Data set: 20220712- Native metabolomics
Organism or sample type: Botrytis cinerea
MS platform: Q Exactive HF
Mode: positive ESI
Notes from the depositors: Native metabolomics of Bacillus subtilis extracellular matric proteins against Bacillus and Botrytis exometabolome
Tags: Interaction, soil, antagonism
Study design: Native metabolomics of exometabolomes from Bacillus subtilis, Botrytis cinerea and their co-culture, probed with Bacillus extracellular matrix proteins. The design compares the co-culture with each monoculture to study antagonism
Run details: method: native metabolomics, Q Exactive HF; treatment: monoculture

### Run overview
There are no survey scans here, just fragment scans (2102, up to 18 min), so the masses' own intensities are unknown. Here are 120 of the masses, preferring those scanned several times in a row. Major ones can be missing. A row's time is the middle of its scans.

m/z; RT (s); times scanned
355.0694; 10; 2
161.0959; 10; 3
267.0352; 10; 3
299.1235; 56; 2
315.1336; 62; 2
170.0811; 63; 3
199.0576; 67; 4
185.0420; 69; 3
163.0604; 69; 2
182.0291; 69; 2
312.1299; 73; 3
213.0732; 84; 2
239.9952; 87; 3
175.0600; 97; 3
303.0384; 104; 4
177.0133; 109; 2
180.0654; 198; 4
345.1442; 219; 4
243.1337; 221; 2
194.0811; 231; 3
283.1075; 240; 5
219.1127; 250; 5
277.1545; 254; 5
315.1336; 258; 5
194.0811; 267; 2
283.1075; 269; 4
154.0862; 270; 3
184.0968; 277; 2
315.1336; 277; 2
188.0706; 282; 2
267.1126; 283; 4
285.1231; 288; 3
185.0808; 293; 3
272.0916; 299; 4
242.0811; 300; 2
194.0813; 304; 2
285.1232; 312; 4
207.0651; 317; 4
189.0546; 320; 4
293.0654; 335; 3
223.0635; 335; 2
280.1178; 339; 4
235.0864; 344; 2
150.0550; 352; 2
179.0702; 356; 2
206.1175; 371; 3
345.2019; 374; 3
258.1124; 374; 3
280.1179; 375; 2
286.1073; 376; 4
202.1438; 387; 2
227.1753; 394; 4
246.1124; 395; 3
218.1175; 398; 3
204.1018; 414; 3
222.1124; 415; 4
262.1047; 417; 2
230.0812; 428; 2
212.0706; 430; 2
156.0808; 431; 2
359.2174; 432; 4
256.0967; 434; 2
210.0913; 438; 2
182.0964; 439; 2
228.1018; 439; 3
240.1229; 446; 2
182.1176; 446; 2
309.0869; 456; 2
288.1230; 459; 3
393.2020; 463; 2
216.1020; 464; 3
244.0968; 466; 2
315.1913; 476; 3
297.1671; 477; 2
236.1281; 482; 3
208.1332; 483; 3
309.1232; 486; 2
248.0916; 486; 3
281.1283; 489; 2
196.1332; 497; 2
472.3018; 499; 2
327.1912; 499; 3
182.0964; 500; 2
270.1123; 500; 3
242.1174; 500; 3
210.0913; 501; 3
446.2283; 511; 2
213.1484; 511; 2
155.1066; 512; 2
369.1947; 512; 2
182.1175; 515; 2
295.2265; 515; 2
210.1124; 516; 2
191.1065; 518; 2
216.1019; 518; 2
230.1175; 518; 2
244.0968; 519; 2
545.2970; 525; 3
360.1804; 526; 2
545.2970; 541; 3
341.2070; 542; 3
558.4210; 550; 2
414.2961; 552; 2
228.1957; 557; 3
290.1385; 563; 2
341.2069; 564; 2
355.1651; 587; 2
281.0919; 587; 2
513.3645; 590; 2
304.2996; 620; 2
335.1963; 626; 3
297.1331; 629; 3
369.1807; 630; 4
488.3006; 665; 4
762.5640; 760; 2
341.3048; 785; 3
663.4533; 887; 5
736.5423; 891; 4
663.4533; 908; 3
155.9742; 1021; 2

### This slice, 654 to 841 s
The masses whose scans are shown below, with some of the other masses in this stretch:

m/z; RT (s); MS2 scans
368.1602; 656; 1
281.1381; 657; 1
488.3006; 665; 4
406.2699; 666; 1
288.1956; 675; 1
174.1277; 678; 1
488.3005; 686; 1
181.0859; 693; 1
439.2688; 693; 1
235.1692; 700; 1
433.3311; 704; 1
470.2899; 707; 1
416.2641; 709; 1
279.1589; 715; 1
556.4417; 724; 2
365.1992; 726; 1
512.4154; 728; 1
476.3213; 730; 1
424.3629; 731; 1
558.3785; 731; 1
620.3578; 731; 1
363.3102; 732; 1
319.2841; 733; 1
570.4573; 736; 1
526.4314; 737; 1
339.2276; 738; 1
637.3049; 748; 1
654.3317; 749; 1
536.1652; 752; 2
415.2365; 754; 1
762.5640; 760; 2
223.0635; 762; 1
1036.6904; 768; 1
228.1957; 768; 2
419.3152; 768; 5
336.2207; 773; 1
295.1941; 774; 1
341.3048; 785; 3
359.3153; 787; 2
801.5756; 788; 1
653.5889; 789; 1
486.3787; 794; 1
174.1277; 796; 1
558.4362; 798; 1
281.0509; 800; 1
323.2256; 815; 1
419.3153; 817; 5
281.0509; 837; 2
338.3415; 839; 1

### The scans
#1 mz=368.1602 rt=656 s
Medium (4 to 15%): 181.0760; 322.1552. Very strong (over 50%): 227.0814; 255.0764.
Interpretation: Ion C20H22N3O4+, likely [M+H]+ of C20H21N3O4; structure open. Confidence 1.00.
Peak assignments:
322.1552 = C19H20N3O2+ (loss of CH2O2)
255.0764 = C14H11N2O3+
227.0814 = C13H11N2O2+
181.0760 = C12H9N2+
Chance of each structure for C20H21N3O4 [M+H]+:
CC(=O)c1nc(C(=O)NC(CC(C)C)C(=O)O)cc2c1[nH]c1ccccc12 (in silico) 0.09
CCC(C)C(NC(=O)c1cc2c([nH]c3ccccc32)c(C(C)=O)n1)C(=O)O (in silico) 0.03
something else 0.88

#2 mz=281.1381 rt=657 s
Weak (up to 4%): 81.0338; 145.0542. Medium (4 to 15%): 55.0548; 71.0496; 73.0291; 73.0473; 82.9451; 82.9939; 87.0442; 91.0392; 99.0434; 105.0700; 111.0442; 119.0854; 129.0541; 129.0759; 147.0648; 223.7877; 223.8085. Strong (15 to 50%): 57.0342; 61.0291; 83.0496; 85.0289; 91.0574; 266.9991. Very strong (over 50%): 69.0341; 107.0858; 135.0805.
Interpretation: Composition C15H21O5+; not identified further. Confidence 1.00.
Peak assignments:
147.0648 = C6H11O4+
135.0805 = C9H11O+
129.0541 = C6H9O3+
119.0854 = C9H11+
111.0442 = C6H7O2+
107.0858 = C8H11+
105.0700 = C8H9+
99.0434 = C5H7O2+
91.0392 = C3H7O3+
87.0442 = C4H7O2+
85.0289 = C4H5O2+
83.0496 = C5H7O+
73.0291 = C3H5O2+
71.0496 = C4H7O+
69.0341 = C4H5O+
61.0291 = C2H5O2+
57.0342 = C3H5O+
55.0548 = C4H7+
Chance of each structure for C15H22O6 [M+H-H2O]+:
Cc1ccc(C2OC(CO)C(O)C(C(O)CO)O2)cc1C 0.27
Cc1ccc(C2OCC(O)C(C(O)C(O)CO)O2)cc1C 0.09
Cc1ccc(C2OCC(O)C(C(O)C(O)CO)O2)c(C)c1 0.07
something else 0.57

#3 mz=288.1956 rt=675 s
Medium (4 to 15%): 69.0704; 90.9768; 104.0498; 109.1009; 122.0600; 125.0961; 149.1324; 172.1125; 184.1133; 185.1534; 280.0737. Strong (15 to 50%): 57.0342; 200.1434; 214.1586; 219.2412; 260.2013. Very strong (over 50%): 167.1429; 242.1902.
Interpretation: Composition C18H26NO2+; not identified further. Confidence 0.99.
Peak assignments:
260.2013 = C17H26NO+ (loss of CO)
242.1902 = C17H24N+ (loss of CH2O2)
214.1586 = C15H20N+ (loss of C3H6O2)
200.1434 = C14H18N+ (loss of C4H8O2)
185.1534 = C11H21O2+
172.1125 = C12H14N+
167.1429 = C11H19O+
149.1324 = C11H17+
125.0961 = C8H13O+
122.0600 = C7H8NO+
109.1009 = C8H13+
104.0498 = C7H6N+
69.0704 = C5H9+
57.0342 = C3H5O+

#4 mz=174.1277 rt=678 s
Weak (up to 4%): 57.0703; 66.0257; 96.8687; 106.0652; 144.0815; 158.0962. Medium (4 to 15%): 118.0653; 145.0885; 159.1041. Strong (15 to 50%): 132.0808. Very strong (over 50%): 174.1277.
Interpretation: [M+H]+, C12H15N, CC1=CC(C)(C)Nc2ccccc21, 2,2,4-Trimethyl-1,2-dihydroquinoline [level 2]. Compound class: Quinolines and derivatives.
Peak assignments:
174.1277 = C12H16N+ precursor
159.1041 = C11H13N+•
158.0962 = C11H12N+ (loss of CH4)
145.0885 = C10H11N+•
144.0815 = C10H10N+ (loss of C2H6)
132.0808 = C9H10N+ (loss of C3H6)
118.0653 = C8H8N+ (loss of C4H8)

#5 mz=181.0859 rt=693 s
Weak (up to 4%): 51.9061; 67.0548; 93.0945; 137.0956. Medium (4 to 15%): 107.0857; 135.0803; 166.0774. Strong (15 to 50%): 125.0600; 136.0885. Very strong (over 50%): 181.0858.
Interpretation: Composition C10H13O3+; not identified further. Confidence 1.00.
Peak assignments:
181.0858 = C10H13O3+ precursor
137.0956 = C9H13O+ (loss of CO2)
136.0885 = C9H12O+•
135.0803 = C9H11O+ (loss of CH2O2)
125.0600 = C7H9O2+ (loss of C3H4O)
107.0857 = C8H11+ (loss of C2H2O3)
67.0548 = C5H7+

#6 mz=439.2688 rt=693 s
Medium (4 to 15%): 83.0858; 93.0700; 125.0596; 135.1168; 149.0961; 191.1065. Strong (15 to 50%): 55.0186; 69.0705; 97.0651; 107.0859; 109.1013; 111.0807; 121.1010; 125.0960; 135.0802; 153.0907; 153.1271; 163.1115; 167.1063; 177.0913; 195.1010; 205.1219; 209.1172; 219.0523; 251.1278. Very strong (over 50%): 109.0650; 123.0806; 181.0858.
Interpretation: Composition C24H39O7+; not identified further. Confidence 1.00.
Peak assignments:
251.1278 = C14H19O4+
209.1172 = C12H17O3+
205.1219 = C13H17O2+
195.1010 = C11H15O3+
191.1065 = C12H15O2+
181.0858 = C10H13O3+
177.0913 = C11H13O2+
167.1063 = C10H15O2+
163.1115 = C11H15O+
153.1271 = C10H17O+
153.0907 = C9H13O2+
149.0961 = C10H13O+
135.1168 = C10H15+
135.0802 = C9H11O+
125.0960 = C8H13O+
125.0596 = C7H9O2+
123.0806 = C8H11O+
121.1010 = C9H13+
111.0807 = C7H11O+
109.1013 = C8H13+
109.0650 = C7H9O+
107.0859 = C8H11+
97.0651 = C6H9O+
93.0700 = C7H9+
83.0858 = C6H11+
69.0705 = C5H9+
55.0186 = C3H3O+

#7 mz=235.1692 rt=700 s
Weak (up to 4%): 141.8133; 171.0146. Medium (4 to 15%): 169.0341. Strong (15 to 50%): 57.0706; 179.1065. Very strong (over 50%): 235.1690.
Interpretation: Ion C15H23O2+, likely [M+H]+ of C15H22O2; structure open. Confidence 0.93.
Peak assignments:
235.1690 = C15H23O2+ precursor
179.1065 = C11H15O2+ (loss of C4H8)
57.0706 = C4H9+
Chance of each structure for C15H22O2 [M+H]+:
3,5-Ditert-butyl-4-hydroxybenzaldehyde, CC(C)(C)c1cc(C=O)cc(C(C)(C)C)c1O 0.41
3,5-Di-tert-butylsalicylaldehyde, CC(C)(C)c1cc(C=O)c(O)c(C(C)(C)C)c1 0.07
something else 0.52

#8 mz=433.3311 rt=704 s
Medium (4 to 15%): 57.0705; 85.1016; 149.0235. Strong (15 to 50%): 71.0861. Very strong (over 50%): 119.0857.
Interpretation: Composition C27H45O4+; not identified further. Confidence 0.99.
Peak assignments:
149.0235 = C8H5O3+
119.0857 = C9H11+
85.1016 = C6H13+
71.0861 = C5H11+
57.0705 = C4H9+

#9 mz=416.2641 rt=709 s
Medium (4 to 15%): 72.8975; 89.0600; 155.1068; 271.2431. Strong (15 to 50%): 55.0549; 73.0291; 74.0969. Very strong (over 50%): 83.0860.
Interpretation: Composition C21H38NO7+; not identified further. Confidence 0.96.
Peak assignments:
271.2431 = C20H31+
155.1068 = C9H15O2+
89.0600 = C4H9O2+
83.0860 = C6H11+
73.0291 = C3H5O2+
55.0549 = C4H7+

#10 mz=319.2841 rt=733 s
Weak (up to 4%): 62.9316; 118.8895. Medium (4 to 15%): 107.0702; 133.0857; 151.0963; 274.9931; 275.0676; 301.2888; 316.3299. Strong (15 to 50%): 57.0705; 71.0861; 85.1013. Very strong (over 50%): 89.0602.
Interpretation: Triethylene Glycol Monododecyl Ether, C18H38O4, [M+H]+, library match (level 2). SMILES C(CCCCCC)CCCCCOCCOCCOCCO Chain, branch and double-bond positions are not determined.
Peak assignments:
151.0963 = C6H15O4+
107.0702 = C4H11O3+
85.1013 = C6H13+
71.0861 = C5H11+
57.0705 = C4H9+

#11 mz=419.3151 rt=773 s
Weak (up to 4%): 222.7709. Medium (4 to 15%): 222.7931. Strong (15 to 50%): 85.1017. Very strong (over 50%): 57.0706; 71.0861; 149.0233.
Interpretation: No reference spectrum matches. No formula scored well. By mass alone: 149.0233 C8H5O3+, 85.1017 C6H13+.

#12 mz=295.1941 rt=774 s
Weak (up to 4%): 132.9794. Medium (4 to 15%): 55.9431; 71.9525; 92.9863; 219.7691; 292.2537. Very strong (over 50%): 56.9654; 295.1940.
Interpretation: Reads as calcium adduct ion (CaC16H31O2+). Confidence 0.78.

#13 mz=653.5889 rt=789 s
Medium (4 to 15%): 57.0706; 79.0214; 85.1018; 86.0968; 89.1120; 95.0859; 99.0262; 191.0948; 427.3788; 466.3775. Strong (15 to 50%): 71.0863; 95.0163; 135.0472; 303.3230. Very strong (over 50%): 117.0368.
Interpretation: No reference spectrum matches. No formula scored well. By mass alone: 95.0859 C7H11+, 86.0968 C5H12N+.

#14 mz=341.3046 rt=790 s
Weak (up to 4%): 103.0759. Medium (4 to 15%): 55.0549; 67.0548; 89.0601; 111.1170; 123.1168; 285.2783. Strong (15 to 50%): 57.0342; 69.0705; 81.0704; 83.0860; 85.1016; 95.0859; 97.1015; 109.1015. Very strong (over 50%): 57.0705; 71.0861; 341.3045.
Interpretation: Likely the lipid MG 18:0 (C21H42O4, [M+H-H2O]+). Confidence 0.81.
Peak assignments:
341.3045 = C21H41O3+ precursor
285.2783 = C18H37O2+ (loss of C3H4O)
123.1168 = C9H15+
111.1170 = C8H15+
109.1015 = C8H13+
97.1015 = C7H13+
95.0859 = C7H11+
85.1016 = C6H13+
83.0860 = C6H11+
81.0704 = C6H9+
71.0861 = C5H11+
69.0705 = C5H9+
67.0548 = C5H7+
57.0705 = C4H9+
57.0342 = C3H5O+
55.0549 = C4H7+

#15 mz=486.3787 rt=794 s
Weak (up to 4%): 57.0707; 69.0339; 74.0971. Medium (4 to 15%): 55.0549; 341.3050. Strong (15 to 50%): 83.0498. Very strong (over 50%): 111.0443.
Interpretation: Best ion formula, uncertain: C27H52NO6+. Confidence 0.51.
Peak assignments:
341.3050 = C21H41O3+
111.0443 = C6H7O2+
83.0498 = C5H7O+
55.0549 = C4H7+

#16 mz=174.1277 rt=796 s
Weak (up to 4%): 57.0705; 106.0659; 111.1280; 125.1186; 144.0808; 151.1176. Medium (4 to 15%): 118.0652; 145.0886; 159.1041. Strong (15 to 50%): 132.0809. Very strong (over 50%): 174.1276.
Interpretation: Likely 2,2,4-Trimethyl-1,2-dihydroquinoline, CC1=CC(C)(C)Nc2ccccc21 or a close isomer (C12H15N, [M+H]+). Confidence 0.71. Class: Quinolines and derivatives.
Peak assignments:
174.1276 = C12H16N+ precursor
159.1041 = C11H13N+•
145.0886 = C10H11N+•
144.0808 = C10H10N+ (loss of C2H6)
132.0809 = C9H10N+ (loss of C3H6)
118.0652 = C8H8N+ (loss of C4H8)
106.0659 = C7H8N+ (loss of C5H8)
57.0705 = C4H9+
Chance of each structure for C12H15N [M+H]+:
2,2,4-Trimethyl-1,2-dihydroquinoline, CC1=CC(C)(C)Nc2ccccc21 0.42
something else 0.58

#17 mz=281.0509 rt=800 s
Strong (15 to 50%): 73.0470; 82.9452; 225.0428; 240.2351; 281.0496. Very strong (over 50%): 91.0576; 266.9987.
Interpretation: Likely siloxane background ion. Confidence 0.95.

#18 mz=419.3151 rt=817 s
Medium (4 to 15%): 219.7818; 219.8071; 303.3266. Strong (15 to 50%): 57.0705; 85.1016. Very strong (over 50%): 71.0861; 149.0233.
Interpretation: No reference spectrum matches. No formula scored well. By mass alone: 85.1016 C6H13+, 71.0861 C5H11+.

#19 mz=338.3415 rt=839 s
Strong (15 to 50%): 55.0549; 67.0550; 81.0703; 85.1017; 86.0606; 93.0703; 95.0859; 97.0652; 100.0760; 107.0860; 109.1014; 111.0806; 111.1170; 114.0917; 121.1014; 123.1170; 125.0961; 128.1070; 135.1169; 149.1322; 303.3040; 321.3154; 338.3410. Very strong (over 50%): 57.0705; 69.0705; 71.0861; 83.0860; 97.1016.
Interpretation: Ion C22H44NO+, likely [M+H]+ of C22H43NO; structure open. Confidence 0.94. Class: Fatty Acyls.
Peak assignments:
338.3410 = C22H44NO+ precursor
321.3154 = C22H41O+ (loss of NH3)
149.1322 = C11H17+
135.1169 = C10H15+
128.1070 = C7H14NO+
125.0961 = C8H13O+
123.1170 = C9H15+
121.1014 = C9H13+
114.0917 = C6H12NO+
111.1170 = C8H15+
111.0806 = C7H11O+
109.1014 = C8H13+
107.0860 = C8H11+
100.0760 = C5H10NO+
97.1016 = C7H13+
97.0652 = C6H9O+
95.0859 = C7H11+
93.0703 = C7H9+
86.0606 = C4H8NO+
85.1017 = C6H13+
83.0860 = C6H11+
81.0703 = C6H9+
71.0861 = C5H11+
69.0705 = C5H9+
67.0550 = C5H7+
57.0705 = C4H9+
55.0549 = C4H7+

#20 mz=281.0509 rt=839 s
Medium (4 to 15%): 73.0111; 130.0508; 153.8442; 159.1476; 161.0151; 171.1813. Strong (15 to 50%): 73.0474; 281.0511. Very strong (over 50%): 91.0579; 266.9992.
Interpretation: Likely siloxane background ion. Confidence 0.95.

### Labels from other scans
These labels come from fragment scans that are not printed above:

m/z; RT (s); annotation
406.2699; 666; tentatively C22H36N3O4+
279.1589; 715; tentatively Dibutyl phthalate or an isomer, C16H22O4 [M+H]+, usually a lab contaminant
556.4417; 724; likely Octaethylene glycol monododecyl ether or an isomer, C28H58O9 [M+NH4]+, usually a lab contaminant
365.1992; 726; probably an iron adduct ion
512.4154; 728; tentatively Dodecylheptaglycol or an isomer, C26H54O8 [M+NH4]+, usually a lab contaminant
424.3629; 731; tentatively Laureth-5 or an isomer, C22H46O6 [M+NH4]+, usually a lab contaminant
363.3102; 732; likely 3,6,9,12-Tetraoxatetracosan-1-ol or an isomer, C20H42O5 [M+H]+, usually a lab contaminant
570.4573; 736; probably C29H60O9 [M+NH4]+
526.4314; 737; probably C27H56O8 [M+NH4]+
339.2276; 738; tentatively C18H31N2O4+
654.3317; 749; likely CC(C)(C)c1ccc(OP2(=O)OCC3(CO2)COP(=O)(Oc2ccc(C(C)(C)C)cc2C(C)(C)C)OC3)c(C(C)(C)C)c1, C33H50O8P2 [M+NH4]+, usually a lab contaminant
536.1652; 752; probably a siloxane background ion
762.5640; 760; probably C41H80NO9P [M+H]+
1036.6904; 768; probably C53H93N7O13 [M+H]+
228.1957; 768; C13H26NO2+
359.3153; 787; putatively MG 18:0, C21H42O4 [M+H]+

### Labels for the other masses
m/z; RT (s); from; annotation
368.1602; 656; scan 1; probably C20H21N3O4 [M+H]+
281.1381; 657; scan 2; C15H21O5+
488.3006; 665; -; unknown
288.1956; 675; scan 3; C18H26NO2+
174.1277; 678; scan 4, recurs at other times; putatively 2,2,4-Trimethyl-1,2-dihydroquinoline, C12H15N [M+H]+, usually a lab contaminant (perhaps background, or a peak's tail)
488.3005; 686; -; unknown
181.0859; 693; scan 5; C10H13O3+
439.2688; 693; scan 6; C24H39O7+
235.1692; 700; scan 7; probably C15H22O2 [M+H]+
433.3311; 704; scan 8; C27H45O4+
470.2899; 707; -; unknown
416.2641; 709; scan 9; C21H38NO7+
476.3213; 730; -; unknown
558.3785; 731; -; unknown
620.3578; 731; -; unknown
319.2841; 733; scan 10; putatively Triethylene Glycol Monododecyl Ether or an isomer, C18H38O4 [M+H]+, usually a lab contaminant
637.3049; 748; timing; probably [M+H]+ of the molecule that gives 654.3317 (C33H50O8P2), usually a lab contaminant
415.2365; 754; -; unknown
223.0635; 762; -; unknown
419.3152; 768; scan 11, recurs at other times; unknown (perhaps background, or a peak's tail)
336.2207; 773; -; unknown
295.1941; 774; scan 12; probably a calcium adduct ion
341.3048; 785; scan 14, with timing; probably [M+H-H2O]+ of the molecule that gives 359.3153 (putatively MG 18:0)
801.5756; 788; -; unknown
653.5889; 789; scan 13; unknown
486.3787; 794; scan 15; tentatively C27H52NO6+
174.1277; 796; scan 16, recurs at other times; likely 2,2,4-Trimethyl-1,2-dihydroquinoline or an isomer, C12H15N [M+H]+, usually a lab contaminant (perhaps background, or a peak's tail)
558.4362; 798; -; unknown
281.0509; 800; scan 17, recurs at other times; probably a siloxane background ion (perhaps background, or a peak's tail)
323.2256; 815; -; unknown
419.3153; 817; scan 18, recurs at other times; unknown (perhaps background, or a peak's tail)
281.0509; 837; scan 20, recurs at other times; probably a siloxane background ion (perhaps background, or a peak's tail)
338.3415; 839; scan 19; probably C22H43NO [M+H]+

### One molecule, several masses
- At 749 s, 2 masses probably come from one molecule, likely CC(C)(C)c1ccc(OP2(=O)OCC3(CO2)COP(=O)(Oc2ccc(C(C)(C)C)cc2C(C)(C)C)OC3)c(C(C)(C)C)c1 (C33H50O8P2), usually a lab contaminant: 654.3317 [M+NH4]+ and 637.3049 [M+H]+.
- At 787 s, 2 masses probably come from one molecule, putatively MG 18:0 (C21H42O4): 359.3153 [M+H]+ and 341.3048 [M+H-H2O]+.